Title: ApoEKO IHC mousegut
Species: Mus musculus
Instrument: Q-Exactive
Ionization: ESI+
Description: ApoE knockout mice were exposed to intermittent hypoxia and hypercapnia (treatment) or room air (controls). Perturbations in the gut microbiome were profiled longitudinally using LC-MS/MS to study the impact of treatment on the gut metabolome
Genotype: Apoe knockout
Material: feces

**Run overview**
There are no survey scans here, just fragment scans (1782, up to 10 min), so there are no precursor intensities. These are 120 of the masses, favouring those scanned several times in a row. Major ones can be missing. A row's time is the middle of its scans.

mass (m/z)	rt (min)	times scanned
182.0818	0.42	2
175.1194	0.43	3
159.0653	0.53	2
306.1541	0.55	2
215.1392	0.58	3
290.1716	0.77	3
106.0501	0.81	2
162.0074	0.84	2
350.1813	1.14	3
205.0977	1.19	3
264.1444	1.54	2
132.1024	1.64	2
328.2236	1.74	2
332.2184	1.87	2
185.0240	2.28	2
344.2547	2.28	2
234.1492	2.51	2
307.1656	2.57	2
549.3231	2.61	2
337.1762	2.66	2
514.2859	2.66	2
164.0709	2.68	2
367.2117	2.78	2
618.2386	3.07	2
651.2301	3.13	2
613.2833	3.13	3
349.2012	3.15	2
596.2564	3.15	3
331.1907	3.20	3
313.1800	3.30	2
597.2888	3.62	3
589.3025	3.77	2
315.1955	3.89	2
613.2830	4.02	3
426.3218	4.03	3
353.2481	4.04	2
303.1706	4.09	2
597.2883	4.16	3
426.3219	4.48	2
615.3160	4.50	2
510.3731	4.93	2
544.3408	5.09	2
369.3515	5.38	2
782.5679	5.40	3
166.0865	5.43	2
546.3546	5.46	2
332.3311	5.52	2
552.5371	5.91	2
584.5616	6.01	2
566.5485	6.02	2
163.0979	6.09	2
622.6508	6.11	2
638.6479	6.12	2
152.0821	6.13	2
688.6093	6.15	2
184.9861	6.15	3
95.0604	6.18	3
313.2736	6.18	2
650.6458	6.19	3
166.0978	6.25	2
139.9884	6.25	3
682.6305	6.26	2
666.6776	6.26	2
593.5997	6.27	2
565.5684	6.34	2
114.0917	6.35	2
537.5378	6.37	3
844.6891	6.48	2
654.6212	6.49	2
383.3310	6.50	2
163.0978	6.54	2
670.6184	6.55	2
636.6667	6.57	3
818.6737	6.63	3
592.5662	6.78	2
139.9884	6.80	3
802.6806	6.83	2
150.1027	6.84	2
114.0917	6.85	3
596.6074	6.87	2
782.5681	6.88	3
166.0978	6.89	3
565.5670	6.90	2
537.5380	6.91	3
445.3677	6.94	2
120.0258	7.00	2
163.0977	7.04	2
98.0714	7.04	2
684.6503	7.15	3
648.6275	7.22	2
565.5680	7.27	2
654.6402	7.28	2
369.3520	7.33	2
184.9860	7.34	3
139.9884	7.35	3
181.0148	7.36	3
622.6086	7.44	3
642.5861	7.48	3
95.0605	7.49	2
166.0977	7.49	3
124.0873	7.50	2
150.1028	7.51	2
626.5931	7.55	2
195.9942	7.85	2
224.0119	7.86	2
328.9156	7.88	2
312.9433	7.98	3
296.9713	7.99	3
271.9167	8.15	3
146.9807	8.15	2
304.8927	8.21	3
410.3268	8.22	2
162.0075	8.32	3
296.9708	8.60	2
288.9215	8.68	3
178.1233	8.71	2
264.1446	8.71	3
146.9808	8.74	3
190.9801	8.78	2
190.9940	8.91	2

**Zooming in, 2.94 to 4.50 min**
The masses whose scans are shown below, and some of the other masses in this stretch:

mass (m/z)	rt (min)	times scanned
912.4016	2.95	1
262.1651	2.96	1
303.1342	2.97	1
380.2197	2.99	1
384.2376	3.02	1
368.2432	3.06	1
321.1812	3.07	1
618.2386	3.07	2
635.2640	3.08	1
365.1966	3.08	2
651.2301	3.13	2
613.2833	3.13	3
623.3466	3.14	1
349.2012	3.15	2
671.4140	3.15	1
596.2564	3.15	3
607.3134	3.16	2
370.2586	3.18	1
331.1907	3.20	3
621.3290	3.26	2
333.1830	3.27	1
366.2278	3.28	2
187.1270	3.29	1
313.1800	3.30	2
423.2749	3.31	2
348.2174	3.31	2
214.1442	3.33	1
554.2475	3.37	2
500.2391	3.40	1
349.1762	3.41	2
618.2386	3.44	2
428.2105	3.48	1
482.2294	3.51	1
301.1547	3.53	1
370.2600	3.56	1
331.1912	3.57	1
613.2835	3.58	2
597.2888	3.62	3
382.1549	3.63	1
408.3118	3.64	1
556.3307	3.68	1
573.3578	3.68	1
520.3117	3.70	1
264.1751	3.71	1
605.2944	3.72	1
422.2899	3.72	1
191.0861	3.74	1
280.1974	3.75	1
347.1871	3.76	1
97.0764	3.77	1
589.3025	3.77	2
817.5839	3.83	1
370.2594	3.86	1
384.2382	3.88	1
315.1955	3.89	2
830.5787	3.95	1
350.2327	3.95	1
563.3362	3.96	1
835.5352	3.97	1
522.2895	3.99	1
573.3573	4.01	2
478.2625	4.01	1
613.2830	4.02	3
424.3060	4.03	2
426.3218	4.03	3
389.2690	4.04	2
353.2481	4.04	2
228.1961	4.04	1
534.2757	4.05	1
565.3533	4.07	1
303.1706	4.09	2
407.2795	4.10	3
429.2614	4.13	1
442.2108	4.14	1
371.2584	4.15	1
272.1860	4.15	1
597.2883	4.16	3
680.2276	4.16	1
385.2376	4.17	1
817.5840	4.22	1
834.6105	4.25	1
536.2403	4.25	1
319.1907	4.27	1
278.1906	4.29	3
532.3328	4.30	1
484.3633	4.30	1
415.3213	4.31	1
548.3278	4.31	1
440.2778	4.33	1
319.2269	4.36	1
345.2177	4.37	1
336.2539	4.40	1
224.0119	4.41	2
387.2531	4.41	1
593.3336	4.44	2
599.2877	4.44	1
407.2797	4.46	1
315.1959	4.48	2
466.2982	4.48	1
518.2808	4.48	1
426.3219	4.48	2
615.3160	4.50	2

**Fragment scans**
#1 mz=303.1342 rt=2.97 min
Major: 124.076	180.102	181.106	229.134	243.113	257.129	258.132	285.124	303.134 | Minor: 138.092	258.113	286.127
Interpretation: The ion is C16H19N2O4+.
Assigned peaks:
303.134: precursor
285.124: C16H17N2O3+ (loss of H2O)
258.113: C15H16NO3+ (loss of CH3NO)
257.129: C15H17N2O2+ (loss of CH2O2)
243.113: C14H15N2O2+ (loss of C2H4O2)
229.134: C14H17N2O+ (loss of C2H2O3)
180.102: C10H14NO2+ (loss of C6H5NO2)
138.092: C8H12NO+ (loss of C8H7NO3)
124.076: C7H10NO+ (loss of C9H9NO3)

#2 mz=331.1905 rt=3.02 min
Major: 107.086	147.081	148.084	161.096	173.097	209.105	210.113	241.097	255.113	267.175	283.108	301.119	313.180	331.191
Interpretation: The ion is C20H27O4+.
Chance of each structure for C20H26O4 [M+H]+:
15-Hydroxy-7-oxodehydroabietic acid, CC(C)(O)c1ccc2c(c1)C(=O)CC1C(C)(C(=O)O)CCCC21C (15%)
C=C1C(=O)C23CC1CC=C2C1(C)CCCC(C)(C(=O)O)C1C(O)C3 (3%)
none of these (82%)
Assigned peaks:
331.191: precursor
313.180: C20H25O3+ (loss of H2O)
267.175: C19H23O+ (loss of CH2O2 + H2O)
173.097: C12H13O+ (loss of C8H14O3)
161.096: C11H13O+ (loss of C9H14O3)
147.081: C10H11O+ (loss of C10H16O3)
107.086: C8H11+

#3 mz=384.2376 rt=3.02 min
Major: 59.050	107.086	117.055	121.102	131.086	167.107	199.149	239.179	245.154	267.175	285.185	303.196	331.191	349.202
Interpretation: The ion is C20H34NO6+.
Assigned peaks:
349.202: C20H29O5+ (loss of H2O + NH3)
331.191: C20H27O4+ (loss of 2 H2O + NH3)
303.196: C19H27O3+
285.185: C19H25O2+
267.175: C19H23O+
239.179: C18H23+
199.149: C15H19+
167.107: C10H15O2+
131.086: C10H11+
121.102: C9H13+
117.055: C5H9O3+
107.086: C8H11+
59.050: C3H7O+

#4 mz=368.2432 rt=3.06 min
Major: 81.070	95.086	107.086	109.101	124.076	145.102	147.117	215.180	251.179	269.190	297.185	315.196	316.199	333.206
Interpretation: The ion is C20H34NO5+.
Assigned peaks:
333.206: C20H29O4+ (loss of H2O + NH3)
315.196: C20H27O3+ (loss of 2 H2O + NH3)
297.185: C20H25O2+
269.190: C19H25O+
251.179: C19H23+
215.180: C16H23+ (loss of C4H11NO5)
147.117: C11H15+
145.102: C11H13+
109.101: C8H13+
107.086: C8H11+
95.086: C7H11+
81.070: C6H9+

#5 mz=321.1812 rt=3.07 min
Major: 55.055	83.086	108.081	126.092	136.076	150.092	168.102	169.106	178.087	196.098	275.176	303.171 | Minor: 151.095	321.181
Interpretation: The ion is C17H25N2O4+.
Assigned peaks:
321.181: precursor
303.171: C17H23N2O3+ (loss of H2O)
275.176: C16H23N2O2+ (loss of CH2O2)
196.098: C10H14NO3+ (loss of C7H11NO)
178.087: C10H12NO2+ (loss of C7H13NO2)
168.102: C9H14NO2+ (loss of C8H11NO2)
150.092: C9H12NO+ (loss of C8H13NO3)
136.076: C8H10NO+ (loss of C9H15NO3)
126.092: C7H12NO+ (loss of C10H13NO3)
108.081: C7H10N+
83.086: C6H11+
55.055: C4H7+

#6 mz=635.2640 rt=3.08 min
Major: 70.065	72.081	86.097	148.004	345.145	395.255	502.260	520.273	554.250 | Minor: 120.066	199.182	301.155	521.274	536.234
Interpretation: Best ion formula, uncertain: C26H48N2NaO10S2+. This ion alone may not settle the call.
Assigned peaks:
520.273: C23H47NNaO6S2+ (loss of C3HNO4)
199.182: C11H23N2O+
148.004: C2H7NNaO3S+
120.066: C4H10NO3+
86.097: C5H12N+
72.081: C4H10N+
70.065: C4H8N+

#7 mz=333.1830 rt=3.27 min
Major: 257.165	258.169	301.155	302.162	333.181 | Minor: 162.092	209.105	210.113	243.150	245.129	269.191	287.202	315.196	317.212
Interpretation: Ion C18H25N2O4+, likely [M+H]+ of C18H24N2O4; structure open.
Assigned peaks:
333.181: precursor
301.155: C17H21N2O3+ (loss of CH4O)
257.165: C16H21N2O+ (loss of C2H4O3)
245.129: C14H17N2O2+ (loss of C4H8O2)
243.150: C15H19N2O+ (loss of C3H6O3)
210.113: C11H16NO3+ (loss of C7H9NO)
162.092: C10H12NO+ (loss of C8H13NO3)

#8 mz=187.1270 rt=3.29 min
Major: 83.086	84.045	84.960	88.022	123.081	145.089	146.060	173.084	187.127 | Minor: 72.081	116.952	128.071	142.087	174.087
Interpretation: Low-mass fragments fit 83.086 C6H11+.

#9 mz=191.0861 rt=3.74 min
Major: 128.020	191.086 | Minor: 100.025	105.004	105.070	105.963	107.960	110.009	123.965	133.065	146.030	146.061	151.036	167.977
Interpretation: Best ion formula, uncertain: C15H11+. Possibly formed in the source.

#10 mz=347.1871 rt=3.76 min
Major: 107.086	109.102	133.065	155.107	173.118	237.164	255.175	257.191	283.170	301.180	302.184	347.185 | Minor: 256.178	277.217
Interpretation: Ion C20H27O5+, likely [M+H]+ of C20H26O5; structure open.
Assigned peaks:
347.185: precursor
301.180: C19H25O3+ (loss of CH2O2)
283.170: C19H23O2+ (loss of CH2O2 + H2O)
257.191: C18H25O+ (loss of C2H2O4)
255.175: C18H23O+ (loss of C2H4O4)
237.164: C18H21+ (loss of C2H6O5)
173.118: C9H17O3+ (loss of C11H10O2)
155.107: C9H15O2+ (loss of C11H12O3)
133.065: C9H9O+
109.102: C8H13+
107.086: C8H11+

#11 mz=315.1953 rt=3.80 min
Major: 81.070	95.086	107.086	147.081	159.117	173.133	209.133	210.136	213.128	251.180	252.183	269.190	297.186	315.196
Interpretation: The ion is C20H27O3+.
Chance of each structure for C20H26O3 [M+H]+:
CC(C)c1ccc2c(c1)C(=O)CC1C(C)(C(=O)O)CCCC21C (11%)
none of these (89%)
Assigned peaks:
315.196: precursor
297.186: C20H25O2+ (loss of H2O)
269.190: C19H25O+ (loss of CH2O2)
251.180: C19H23+ (loss of CH2O2 + H2O)
213.128: C15H17O+ (loss of C5H10O2)
209.133: C16H17+ (loss of C4H10O3)
173.133: C13H17+ (loss of C7H10O3)
159.117: C12H15+ (loss of C8H12O3)
147.081: C10H11O+ (loss of C10H16O2)
107.086: C8H11+
95.086: C7H11+
81.070: C6H9+

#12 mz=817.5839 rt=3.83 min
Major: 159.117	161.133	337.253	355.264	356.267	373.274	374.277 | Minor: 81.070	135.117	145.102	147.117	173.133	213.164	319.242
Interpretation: The ion is C48H81O10+. Class: Steroids and steroid derivatives.
Assigned peaks:
373.274: C24H37O3+
355.264: C24H35O2+
337.253: C24H33O+
319.242: C24H31+
213.164: C16H21+
173.133: C13H17+
161.133: C12H17+
159.117: C12H15+
147.117: C11H15+
145.102: C11H13+
135.117: C10H15+
81.070: C6H9+

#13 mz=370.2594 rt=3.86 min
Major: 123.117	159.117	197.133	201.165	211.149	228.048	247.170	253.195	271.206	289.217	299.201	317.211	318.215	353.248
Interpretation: Ion C20H36NO5+, likely [M+NH4]+ of C20H32O5; structure open.
Assigned peaks:
317.211: C20H29O3+ (loss of 2 H2O + NH3)
299.201: C20H27O2+
289.217: C19H29O2+
271.206: C19H27O+
253.195: C19H25+
201.165: C15H21+
197.133: C15H17+
159.117: C12H15+
123.117: C9H15+

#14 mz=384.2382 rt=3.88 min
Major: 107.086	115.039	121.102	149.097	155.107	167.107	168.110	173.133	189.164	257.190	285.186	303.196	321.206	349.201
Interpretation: Ion C20H34NO6+, likely [M+NH4]+ of C20H30O6; structure open.
Assigned peaks:
349.201: C20H29O5+ (loss of H2O + NH3)
321.206: C19H29O4+ (loss of CH5NO2)
303.196: C19H27O3+
285.186: C19H25O2+
257.190: C18H25O+
189.164: C14H21+ (loss of C6H13NO6)
173.133: C13H17+
167.107: C10H15O2+
155.107: C9H15O2+
149.097: C10H13O+
121.102: C9H13+
115.039: C5H7O3+
107.086: C8H11+

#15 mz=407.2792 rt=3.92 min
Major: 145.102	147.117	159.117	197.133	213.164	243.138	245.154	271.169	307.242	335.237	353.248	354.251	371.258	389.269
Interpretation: [M+H]+ of 3-alpha-7-beta-12-keto (C24H38O5); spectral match. CC(CCC(=O)O)C1CCC2C3C(O)CC4CC(O)CCC4(C)C3CC(=O)C12C A positional isomer or stereoisomer could give the same spectrum. Compound class: Steroids and steroid derivatives.
Assigned peaks:
389.269: C24H37O4+ (loss of H2O)
371.258: C24H35O3+ (loss of 2 H2O)
353.248: C24H33O2+ (loss of 3 H2O)
335.237: C24H31O+
307.242: C23H31+
245.154: C16H21O2+ (loss of C8H18O3)
213.164: C16H21+ (loss of C8H18O5)
197.133: C15H17+
159.117: C12H15+
147.117: C11H15+
145.102: C11H13+

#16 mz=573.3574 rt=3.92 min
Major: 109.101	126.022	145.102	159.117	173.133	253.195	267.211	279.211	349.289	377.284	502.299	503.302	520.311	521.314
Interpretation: Ion C29H53N2O7S+, likely [M+NH4]+ of C29H49NO7S; structure open. Class: Steroids and steroid derivatives.
Assigned peaks:
520.311: C29H46NO5S+ (loss of 2 H2O + NH3)
502.299: C29H44NO4S+
267.211: C20H27+
253.195: C19H25+
173.133: C13H17+
159.117: C12H15+
145.102: C11H13+
126.022: C2H8NO3S+
109.101: C8H13+

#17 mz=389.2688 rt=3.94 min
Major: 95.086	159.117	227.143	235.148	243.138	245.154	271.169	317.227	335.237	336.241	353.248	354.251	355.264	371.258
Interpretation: Appears at about the same time as scan 15, and together they fit one molecule, C24H38O5, as [M+H]+ there and [M+H-H2O]+ here. So this ion is probably C24H37O4+.
Assigned peaks:
371.258: C24H35O3+ (loss of H2O)
353.248: C24H33O2+ (loss of 2 H2O)
335.237: C24H31O+ (loss of 3 H2O)
317.227: C24H29+
271.169: C18H23O2+ (loss of C6H14O2)
245.154: C16H21O2+ (loss of C8H16O2)
243.138: C16H19O2+ (loss of C8H18O2)
227.143: C16H19O+ (loss of C8H18O3)
159.117: C12H15+
95.086: C7H11+

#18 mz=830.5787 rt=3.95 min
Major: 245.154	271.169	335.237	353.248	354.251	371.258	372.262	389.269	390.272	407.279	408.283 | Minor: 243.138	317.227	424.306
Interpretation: [2M+NH4]+ of C24H38O5; probably 3-Dehydrocholic acid, CC(CCC(=O)O)C1CCC2C3C(O)CC4CC(=O)CCC4(C)C3CC(O)C12C or a near isomer. Class: Steroids and steroid derivatives. This ion alone may not settle the call.
Assigned peaks:
424.306: C24H42NO5+
407.279: C24H39O5+
389.269: C24H37O4+
371.258: C24H35O3+
353.248: C24H33O2+
335.237: C24H31O+
317.227: C24H29+
271.169: C18H23O2+
245.154: C16H21O2+
243.138: C16H19O2+

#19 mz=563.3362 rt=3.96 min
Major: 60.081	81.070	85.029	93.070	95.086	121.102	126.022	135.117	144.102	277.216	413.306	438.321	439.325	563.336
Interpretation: Ion C27H51N2O8S+, likely [M+H]+ of C27H50N2O8S; structure open.
Chance of each structure for C27H50N2O8S [M+H]+:
C[N+](C)(C)CC(CC(=O)[O-])OC(=O)CCCCCCCC=CCCCCCCCC(=O)NCCS(=O)(=O)O (in silico) (19%)
none of these (81%)
Assigned peaks:
563.336: precursor
438.321: C25H44NO5+ (loss of C2H7NO3S)
277.216: C18H29O2+
144.102: C7H14NO2+
135.117: C10H15+
126.022: C2H8NO3S+
121.102: C9H13+
95.086: C7H11+
93.070: C7H9+
85.029: C4H5O2+
81.070: C6H9+
60.081: C3H10N+

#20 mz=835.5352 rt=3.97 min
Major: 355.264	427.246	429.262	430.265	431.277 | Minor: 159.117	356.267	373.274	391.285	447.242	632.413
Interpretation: Elutes with scan 18, and the two masses fit one molecule, C24H38O5, as [2M+NH4]+ there and [2M+Na]+ here. The ion is then C48H76NaO10+.
Assigned peaks:
431.277: C24H40NaO5+
429.262: C24H38NaO5+
427.246: C24H36NaO5+
391.285: C24H39O4+
373.274: C24H37O3+
355.264: C24H35O2+
159.117: C12H15+

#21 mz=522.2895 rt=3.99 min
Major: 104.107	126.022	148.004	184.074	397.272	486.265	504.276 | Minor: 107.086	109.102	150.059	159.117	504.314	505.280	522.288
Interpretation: Low-mass fragments fit 159.117 C12H15+, 109.102 C8H13+, 107.086 C8H11+, 104.107 C5H14NO+.

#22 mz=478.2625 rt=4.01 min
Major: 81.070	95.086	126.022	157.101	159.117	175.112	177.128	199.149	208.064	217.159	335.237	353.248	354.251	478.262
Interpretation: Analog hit: taurohyocholic acid | CC(CCC(=O)NCCS(=O)(=O)O)C1CCC2C3C(O)C(O)C4CC(O)CCC4(C)C3CCC12C | [M+H-2H2O]+ | delta -2.0157 | -H2. Ion formula C26H40NO5S+. Treat the relationship as a lead only.
Assigned peaks:
478.262: precursor
353.248: C24H33O2+ (loss of C2H7NO3S)
335.237: C24H31O+
208.064: C7H14NO4S+
199.149: C15H19+
177.128: C12H17O+
175.112: C12H15O+
159.117: C12H15+
157.101: C12H13+
126.022: C2H8NO3S+
95.086: C7H11+
81.070: C6H9+

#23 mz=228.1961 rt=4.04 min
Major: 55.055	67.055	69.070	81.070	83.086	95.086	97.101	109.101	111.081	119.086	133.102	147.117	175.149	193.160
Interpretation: The ion is C13H26NO2+. Class: Fatty Acyls.
Assigned peaks:
193.160: C13H21O+ (loss of H2O + NH3)
175.149: C13H19+ (loss of 2 H2O + NH3)
147.117: C11H15+
133.102: C10H13+
119.086: C9H11+
111.081: C7H11O+ (loss of C6H15NO)
109.101: C8H13+ (loss of C5H13NO2)
97.101: C7H13+ (loss of C6H13NO2)
95.086: C7H11+ (loss of C6H15NO2)
83.086: C6H11+ (loss of C7H15NO2)
81.070: C6H9+ (loss of C7H17NO2)
69.070: C5H9+ (loss of C8H17NO2)
67.055: C5H7+ (loss of C8H19NO2)
55.055: C4H7+ (loss of C9H19NO2)

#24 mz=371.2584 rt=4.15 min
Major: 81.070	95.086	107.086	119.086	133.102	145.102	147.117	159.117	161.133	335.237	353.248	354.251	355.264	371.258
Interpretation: This mass peaks at the same time as that of scan 15, and the two masses fit one molecule, C24H38O5, as [M+H]+ there and [M+H-2H2O]+ here. The ion is then C24H35O3+.
Assigned peaks:
371.258: precursor
353.248: C24H33O2+ (loss of H2O)
335.237: C24H31O+ (loss of 2 H2O)
161.133: C12H17+
159.117: C12H15+
147.117: C11H15+
145.102: C11H13+
133.102: C10H13+
119.086: C9H11+
107.086: C8H11+
95.086: C7H11+
81.070: C6H9+

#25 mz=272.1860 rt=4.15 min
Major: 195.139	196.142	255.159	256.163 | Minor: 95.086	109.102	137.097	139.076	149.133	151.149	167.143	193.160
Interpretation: The ion is C14H26NO4+.
Assigned peaks:
255.159: C14H23O4+ (loss of NH3)
195.139: C12H19O2+ (loss of C2H7NO2)
193.160: C13H21O+ (loss of CH5NO3)
167.143: C11H19O+ (loss of C3H7NO3)
151.149: C11H19+ (loss of C3H7NO4)
149.133: C11H17+ (loss of C3H9NO4)
139.076: C8H11O2+ (loss of C6H15NO2)
137.097: C9H13O+ (loss of C5H13NO3)
109.102: C8H13+ (loss of C6H13NO4)
95.086: C7H11+ (loss of C7H15NO4)

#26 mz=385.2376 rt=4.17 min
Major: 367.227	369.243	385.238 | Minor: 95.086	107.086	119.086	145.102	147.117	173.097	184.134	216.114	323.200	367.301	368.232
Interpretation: The ion is C24H33O4+.
Assigned peaks:
385.238: precursor
367.227: C24H31O3+ (loss of H2O)
323.200: C22H27O2+ (loss of C2H6O2)
216.114: C14H16O2+•
173.097: C12H13O+
147.117: C11H15+
145.102: C11H13+
119.086: C9H11+
107.086: C8H11+
95.086: C7H11+

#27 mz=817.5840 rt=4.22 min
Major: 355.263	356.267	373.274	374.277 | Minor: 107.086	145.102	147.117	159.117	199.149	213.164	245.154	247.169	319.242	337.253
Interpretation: The ion is C48H81O10+. Class: Steroids and steroid derivatives.
Assigned peaks:
373.274: C24H37O3+
355.263: C24H35O2+
337.253: C24H33O+
319.242: C24H31+
247.169: C16H23O2+
245.154: C16H21O2+
213.164: C16H21+
199.149: C15H19+
159.117: C12H15+
147.117: C11H15+
145.102: C11H13+
107.086: C8H11+

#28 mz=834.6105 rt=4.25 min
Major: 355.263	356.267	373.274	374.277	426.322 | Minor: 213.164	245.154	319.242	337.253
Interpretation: The ion is C48H84NO10+.
Assigned peaks:
426.322: C24H44NO5+
373.274: C24H37O3+
355.263: C24H35O2+
337.253: C24H33O+
319.242: C24H31+
245.154: C16H21O2+
213.164: C16H21+

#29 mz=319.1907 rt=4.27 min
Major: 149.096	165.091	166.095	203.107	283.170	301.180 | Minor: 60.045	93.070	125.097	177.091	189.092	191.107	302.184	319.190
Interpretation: The ion is C19H27O4+.
Assigned peaks:
319.190: precursor
301.180: C19H25O3+ (loss of H2O)
283.170: C19H23O2+ (loss of 2 H2O)
203.107: C13H15O2+ (loss of C6H12O2)
191.107: C12H15O2+ (loss of C7H12O2)
189.092: C12H13O2+ (loss of C7H14O2)
177.091: C11H13O2+ (loss of C8H14O2)
165.091: C10H13O2+ (loss of C9H14O2)
149.096: C10H13O+ (loss of C9H14O3)
125.097: C8H13O+ (loss of C11H14O3)
93.070: C7H9+

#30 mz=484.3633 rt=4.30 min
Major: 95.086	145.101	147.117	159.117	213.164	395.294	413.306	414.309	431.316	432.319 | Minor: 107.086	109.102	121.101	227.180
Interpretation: Ion C27H50NO6+, likely [M+NH4]+ of C27H46O6; structure open. Class: Steroids and steroid derivatives.
Chance of each structure for C27H46O6 [M+NH4]+:
CC(CCC(O)C(C)C(=O)O)C1CCC2C3C(O)CC4CC(O)CCC4(C)C3CC(O)C12C (13%)
CC(CCCC(C)(O)C(=O)O)C1CCC2C3C(O)CC4CC(O)CCC4(C)C3CC(O)C12C (11%)
CC(CCC(O)C(C)C(=O)O)C1C(O)CC2C3C(O)CC4CC(O)CCC4(C)C3CCC21C (3%)
none of these (73%)
Assigned peaks:
431.316: C27H43O4+ (loss of 2 H2O + NH3)
413.306: C27H41O3+
395.294: C27H39O2+
227.180: C17H23+
213.164: C16H21+
159.117: C12H15+
147.117: C11H15+
145.101: C11H13+
121.101: C9H13+
109.102: C8H13+
107.086: C8H11+
95.086: C7H11+

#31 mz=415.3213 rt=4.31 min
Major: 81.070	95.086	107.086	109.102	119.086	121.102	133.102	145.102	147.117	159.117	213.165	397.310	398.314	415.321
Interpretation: The ion is C27H43O3+. Class: Steroids and steroid derivatives.
Assigned peaks:
415.321: precursor
397.310: C27H41O2+ (loss of H2O)
213.165: C16H21+
159.117: C12H15+
147.117: C11H15+
145.102: C11H13+
133.102: C10H13+
121.102: C9H13+
119.086: C9H11+
109.102: C8H13+
107.086: C8H11+
95.086: C7H11+
81.070: C6H9+

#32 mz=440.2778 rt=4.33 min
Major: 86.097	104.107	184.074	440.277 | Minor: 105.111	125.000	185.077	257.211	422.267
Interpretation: [M+H]+ of LPC 12:0, C20H42NO7P (rule-based lipid annotation).
Assigned peaks:
440.277: precursor
422.267: C20H41NO6P+ (loss of H2O)
257.211: C15H29O3+ (loss of C5H14NO4P)
184.074: C5H15NO4P+
125.000: C2H6O4P+
104.107: C5H14NO+
86.097: C5H12N+

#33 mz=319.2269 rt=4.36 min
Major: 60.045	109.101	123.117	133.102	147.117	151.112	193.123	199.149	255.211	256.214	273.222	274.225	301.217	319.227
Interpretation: The ion is C20H31O3+. Class: Prenol lipids.
Assigned peaks:
319.227: precursor
301.217: C20H29O2+ (loss of H2O)
273.222: C19H29O+ (loss of CH2O2)
255.211: C19H27+ (loss of CH2O2 + H2O)
199.149: C15H19+ (loss of C5H12O3)
193.123: C12H17O2+ (loss of C8H14O)
151.112: C10H15O+ (loss of C10H16O2)
147.117: C11H15+ (loss of C9H16O3)
133.102: C10H13+ (loss of C10H18O3)
123.117: C9H15+ (loss of C11H16O3)
109.101: C8H13+

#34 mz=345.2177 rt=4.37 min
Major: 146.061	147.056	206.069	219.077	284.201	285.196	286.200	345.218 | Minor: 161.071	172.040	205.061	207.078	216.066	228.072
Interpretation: Ion C20H29N2O3+, likely [M+H]+ of C20H28N2O3; structure open.
Assigned peaks:
345.218: precursor
285.196: C18H25N2O+ (loss of C2H4O2)
284.201: C19H26NO+ (loss of CH3NO2)
219.077: C11H11N2O3+ (loss of C9H18)
216.066: C12H10NO3+ (loss of C8H19N)
207.078: C10H11N2O3+ (loss of C10H18)
206.069: C10H10N2O3+•
205.061: C10H9N2O3+ (loss of C10H20)
172.040: C10H6NO2+ (loss of C10H23NO)
161.071: C9H9N2O+ (loss of C11H20O2)
147.056: C8H7N2O+ (loss of C12H22O2)
146.061: C9H8NO+ (loss of C11H21NO2)

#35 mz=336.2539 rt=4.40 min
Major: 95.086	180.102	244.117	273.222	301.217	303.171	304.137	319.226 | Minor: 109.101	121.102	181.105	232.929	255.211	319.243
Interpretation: The ion is C20H34NO3+.
Assigned peaks:
319.226: C20H31O3+ (loss of NH3)
301.217: C20H29O2+ (loss of H2O + NH3)
273.222: C19H29O+ (loss of CH5NO2)
255.211: C19H27+
180.102: C10H14NO2+ (loss of C10H20O)
121.102: C9H13+
109.101: C8H13+
95.086: C7H11+

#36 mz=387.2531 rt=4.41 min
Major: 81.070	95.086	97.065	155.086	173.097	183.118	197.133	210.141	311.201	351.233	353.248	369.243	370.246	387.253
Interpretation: The ion is C24H35O4+. Class: Steroids and steroid derivatives.
Chance of each structure:
12alpha-hydroxy-3-oxochola-4,6-dien-24-oate, CC(CCC(=O)O)C1CCC2C3C=CC4=CC(=O)CCC4(C)C3CC(O)C12C as [M+H]+ (30%)
7alpha,12alpha-dihydroxy-3-oxochol-4-en-24-oate, CC(CCC(=O)O)C1CCC2C3C(O)CC4=CC(=O)CCC4(C)C3CC(O)C12C as [M+H-H2O]+ (5%)
none of these (65%)
Assigned peaks:
387.253: precursor
369.243: C24H33O3+ (loss of H2O)
351.233: C24H31O2+ (loss of 2 H2O)
311.201: C21H27O2+ (loss of C3H8O2)
210.141: C16H18+•
197.133: C15H17+ (loss of C9H18O4)
183.118: C14H15+
173.097: C12H13O+
155.086: C12H11+
97.065: C6H9O+
95.086: C7H11+
81.070: C6H9+

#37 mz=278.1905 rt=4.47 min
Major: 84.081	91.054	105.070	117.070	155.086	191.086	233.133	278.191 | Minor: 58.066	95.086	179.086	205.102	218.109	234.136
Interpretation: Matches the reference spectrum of Amitriptyline. Formula C20H23N, ion [M+H]+, structure c12ccccc1CCc1ccccc1C2=CCCN(C)C. No standard was run, so an isomer is possible. Compound class: Benzenoids > Dibenzocycloheptenes.
Assigned peaks:
278.191: precursor
233.133: C18H17+ (loss of C2H7N)
218.109: C17H14+•
205.102: C16H13+ (*C=C1c2ccccc2CCc2ccccc21)
191.086: C15H11+ (loss of C5H13N)
179.086: C14H11+ (loss of C6H13N)
155.086: C12H11+ (loss of C8H13N)
117.070: C9H9+ (loss of C11H15N)
105.070: C8H9+ (loss of C12H15N)
91.054: C7H7+ benzyl/tropylium
84.081: C5H10N+ (loss of C15H14)
58.066: C3H8N+ dimethyliminium

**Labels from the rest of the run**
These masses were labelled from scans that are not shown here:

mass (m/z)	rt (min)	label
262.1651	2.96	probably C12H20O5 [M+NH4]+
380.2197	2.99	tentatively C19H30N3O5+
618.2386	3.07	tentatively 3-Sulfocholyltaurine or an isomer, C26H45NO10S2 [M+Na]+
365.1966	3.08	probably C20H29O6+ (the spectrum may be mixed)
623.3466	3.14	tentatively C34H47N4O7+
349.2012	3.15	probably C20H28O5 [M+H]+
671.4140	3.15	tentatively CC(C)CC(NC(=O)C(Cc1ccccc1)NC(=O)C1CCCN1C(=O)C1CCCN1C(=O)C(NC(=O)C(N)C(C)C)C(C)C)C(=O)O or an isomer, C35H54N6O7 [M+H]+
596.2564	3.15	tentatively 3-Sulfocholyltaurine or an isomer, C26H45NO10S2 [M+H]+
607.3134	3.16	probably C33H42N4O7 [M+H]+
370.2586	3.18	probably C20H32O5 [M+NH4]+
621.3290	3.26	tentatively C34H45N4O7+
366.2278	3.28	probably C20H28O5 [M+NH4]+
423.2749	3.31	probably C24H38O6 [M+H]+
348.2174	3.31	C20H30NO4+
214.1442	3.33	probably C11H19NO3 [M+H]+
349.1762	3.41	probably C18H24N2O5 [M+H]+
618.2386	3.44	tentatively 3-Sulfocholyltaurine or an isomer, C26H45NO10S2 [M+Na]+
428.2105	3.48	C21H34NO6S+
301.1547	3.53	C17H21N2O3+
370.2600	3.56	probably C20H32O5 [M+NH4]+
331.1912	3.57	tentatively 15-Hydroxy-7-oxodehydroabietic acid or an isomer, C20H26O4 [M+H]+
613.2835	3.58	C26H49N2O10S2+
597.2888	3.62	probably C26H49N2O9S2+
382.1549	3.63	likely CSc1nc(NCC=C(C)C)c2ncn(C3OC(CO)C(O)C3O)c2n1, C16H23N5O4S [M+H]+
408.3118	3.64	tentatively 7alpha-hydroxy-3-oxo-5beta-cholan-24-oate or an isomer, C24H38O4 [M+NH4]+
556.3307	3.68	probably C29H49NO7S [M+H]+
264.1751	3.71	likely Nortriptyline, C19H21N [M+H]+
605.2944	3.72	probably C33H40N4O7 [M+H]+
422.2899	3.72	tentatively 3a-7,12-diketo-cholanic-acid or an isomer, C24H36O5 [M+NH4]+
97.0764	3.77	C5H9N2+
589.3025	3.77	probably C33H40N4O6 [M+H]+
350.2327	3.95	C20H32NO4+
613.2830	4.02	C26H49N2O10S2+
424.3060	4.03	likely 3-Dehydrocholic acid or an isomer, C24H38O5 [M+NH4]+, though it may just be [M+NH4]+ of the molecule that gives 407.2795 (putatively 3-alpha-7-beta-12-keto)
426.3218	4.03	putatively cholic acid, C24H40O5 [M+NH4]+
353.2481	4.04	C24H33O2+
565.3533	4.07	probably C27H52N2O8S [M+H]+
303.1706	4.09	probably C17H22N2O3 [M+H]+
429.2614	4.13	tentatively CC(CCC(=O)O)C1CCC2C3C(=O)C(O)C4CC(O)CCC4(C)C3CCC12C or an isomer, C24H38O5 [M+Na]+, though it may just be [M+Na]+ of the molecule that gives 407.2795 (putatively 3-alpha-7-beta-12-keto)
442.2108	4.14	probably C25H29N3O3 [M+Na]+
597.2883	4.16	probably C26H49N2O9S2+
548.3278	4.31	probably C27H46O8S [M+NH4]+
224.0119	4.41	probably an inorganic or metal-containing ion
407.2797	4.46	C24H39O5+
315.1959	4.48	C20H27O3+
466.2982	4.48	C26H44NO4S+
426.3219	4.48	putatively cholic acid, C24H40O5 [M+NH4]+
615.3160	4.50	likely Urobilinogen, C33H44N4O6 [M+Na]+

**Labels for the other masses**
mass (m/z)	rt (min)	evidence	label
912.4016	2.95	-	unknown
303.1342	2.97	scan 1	C16H19N2O4+
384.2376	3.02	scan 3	C20H34NO6+
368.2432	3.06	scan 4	C20H34NO5+
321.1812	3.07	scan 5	C17H25N2O4+
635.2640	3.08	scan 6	tentatively C26H48N2NaO10S2+
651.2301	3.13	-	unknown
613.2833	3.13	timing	probably [M+NH4]+ of the molecule that gives 596.2564 (tentatively 3-Sulfocholyltaurine or an isomer)
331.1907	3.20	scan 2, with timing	probably [M+H-H2O]+ of the molecule that gives 349.2012 (C20H28O5)
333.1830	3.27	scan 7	probably C18H24N2O4 [M+H]+
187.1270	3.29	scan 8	unknown
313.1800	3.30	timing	probably [M+H-2H2O]+ of the molecule that gives 366.2278 (C20H28O5)
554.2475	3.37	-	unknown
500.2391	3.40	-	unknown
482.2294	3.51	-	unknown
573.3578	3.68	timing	probably [M+NH4]+ of the molecule that gives 556.3307 (C29H49NO7S)
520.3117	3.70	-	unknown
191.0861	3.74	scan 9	tentatively C15H11+
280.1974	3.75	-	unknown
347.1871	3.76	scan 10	probably C20H26O5 [M+H]+
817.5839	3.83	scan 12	C48H81O10+
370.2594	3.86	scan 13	probably C20H32O5 [M+NH4]+
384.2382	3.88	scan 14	probably C20H30O6 [M+NH4]+
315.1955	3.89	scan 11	C20H27O3+
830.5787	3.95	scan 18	likely 3-Dehydrocholic acid or an isomer, C24H38O5 [2M+NH4]+
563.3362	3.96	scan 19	probably C27H50N2O8S [M+H]+
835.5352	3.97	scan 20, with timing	probably [2M+Na]+ of the molecule that gives 830.5787 (likely 3-Dehydrocholic acid or an isomer)
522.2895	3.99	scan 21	unknown
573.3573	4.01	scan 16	probably C29H49NO7S [M+NH4]+
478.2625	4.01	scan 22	C26H40NO5S+
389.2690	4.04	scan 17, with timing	probably [M+H-H2O]+ of the molecule that gives 407.2795 (putatively 3-alpha-7-beta-12-keto)
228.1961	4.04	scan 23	C13H26NO2+
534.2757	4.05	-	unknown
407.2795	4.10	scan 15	putatively 3-alpha-7-beta-12-keto, C24H38O5 [M+H]+
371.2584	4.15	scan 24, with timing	probably [M+H-2H2O]+ of the molecule that gives 407.2795 (putatively 3-alpha-7-beta-12-keto)
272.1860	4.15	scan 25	C14H26NO4+
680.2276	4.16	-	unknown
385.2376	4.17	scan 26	C24H33O4+
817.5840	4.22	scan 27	C48H81O10+
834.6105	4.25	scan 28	C48H84NO10+
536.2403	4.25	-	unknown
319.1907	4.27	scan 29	C19H27O4+
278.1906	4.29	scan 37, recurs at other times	putatively Amitriptyline, C20H23N [M+H]+ (perhaps background, or a peak's tail)
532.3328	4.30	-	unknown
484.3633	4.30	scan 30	probably C27H46O6 [M+NH4]+
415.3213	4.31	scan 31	C27H43O3+
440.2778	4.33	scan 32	LPC 12:0, C20H42NO7P [M+H]+
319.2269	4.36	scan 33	C20H31O3+
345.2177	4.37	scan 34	probably C20H28N2O3 [M+H]+
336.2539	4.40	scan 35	C20H34NO3+
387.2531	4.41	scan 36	C24H35O4+
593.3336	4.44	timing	probably [M+H]+ of the molecule that gives 615.3160 (likely Urobilinogen)
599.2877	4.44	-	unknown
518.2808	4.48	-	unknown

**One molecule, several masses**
- At 3.15 min, 2 masses probably come from one molecule, C20H28O5: 349.2012 [M+H]+ and 331.1907 [M+H-H2O]+.
- At 3.15 min, 2 masses probably come from one molecule, tentatively 3-Sulfocholyltaurine or an isomer (C26H45NO10S2): 596.2564 [M+H]+ and 613.2833 [M+NH4]+.
- At 3.28 min, 2 masses probably come from one molecule, C20H28O5: 366.2278 [M+NH4]+ and 313.1800 [M+H-2H2O]+.
- At 3.68 min, 2 masses probably come from one molecule, C29H49NO7S: 556.3307 [M+H]+ and 573.3578 [M+NH4]+.
- At 3.95 min, 2 masses probably come from one molecule, likely 3-Dehydrocholic acid or an isomer (C24H38O5): 830.5787 [2M+NH4]+ and 835.5352 [2M+Na]+.
- At 4.10 min, 3 masses probably come from one molecule, putatively 3-alpha-7-beta-12-keto (C24H38O5): 407.2795 [M+H]+, 389.2690 [M+H-H2O]+ and 371.2584 [M+H-2H2O]+.
- At 4.50 min, 2 masses probably come from one molecule, likely Urobilinogen (C33H44N4O6): 615.3160 [M+Na]+ and 593.3336 [M+H]+.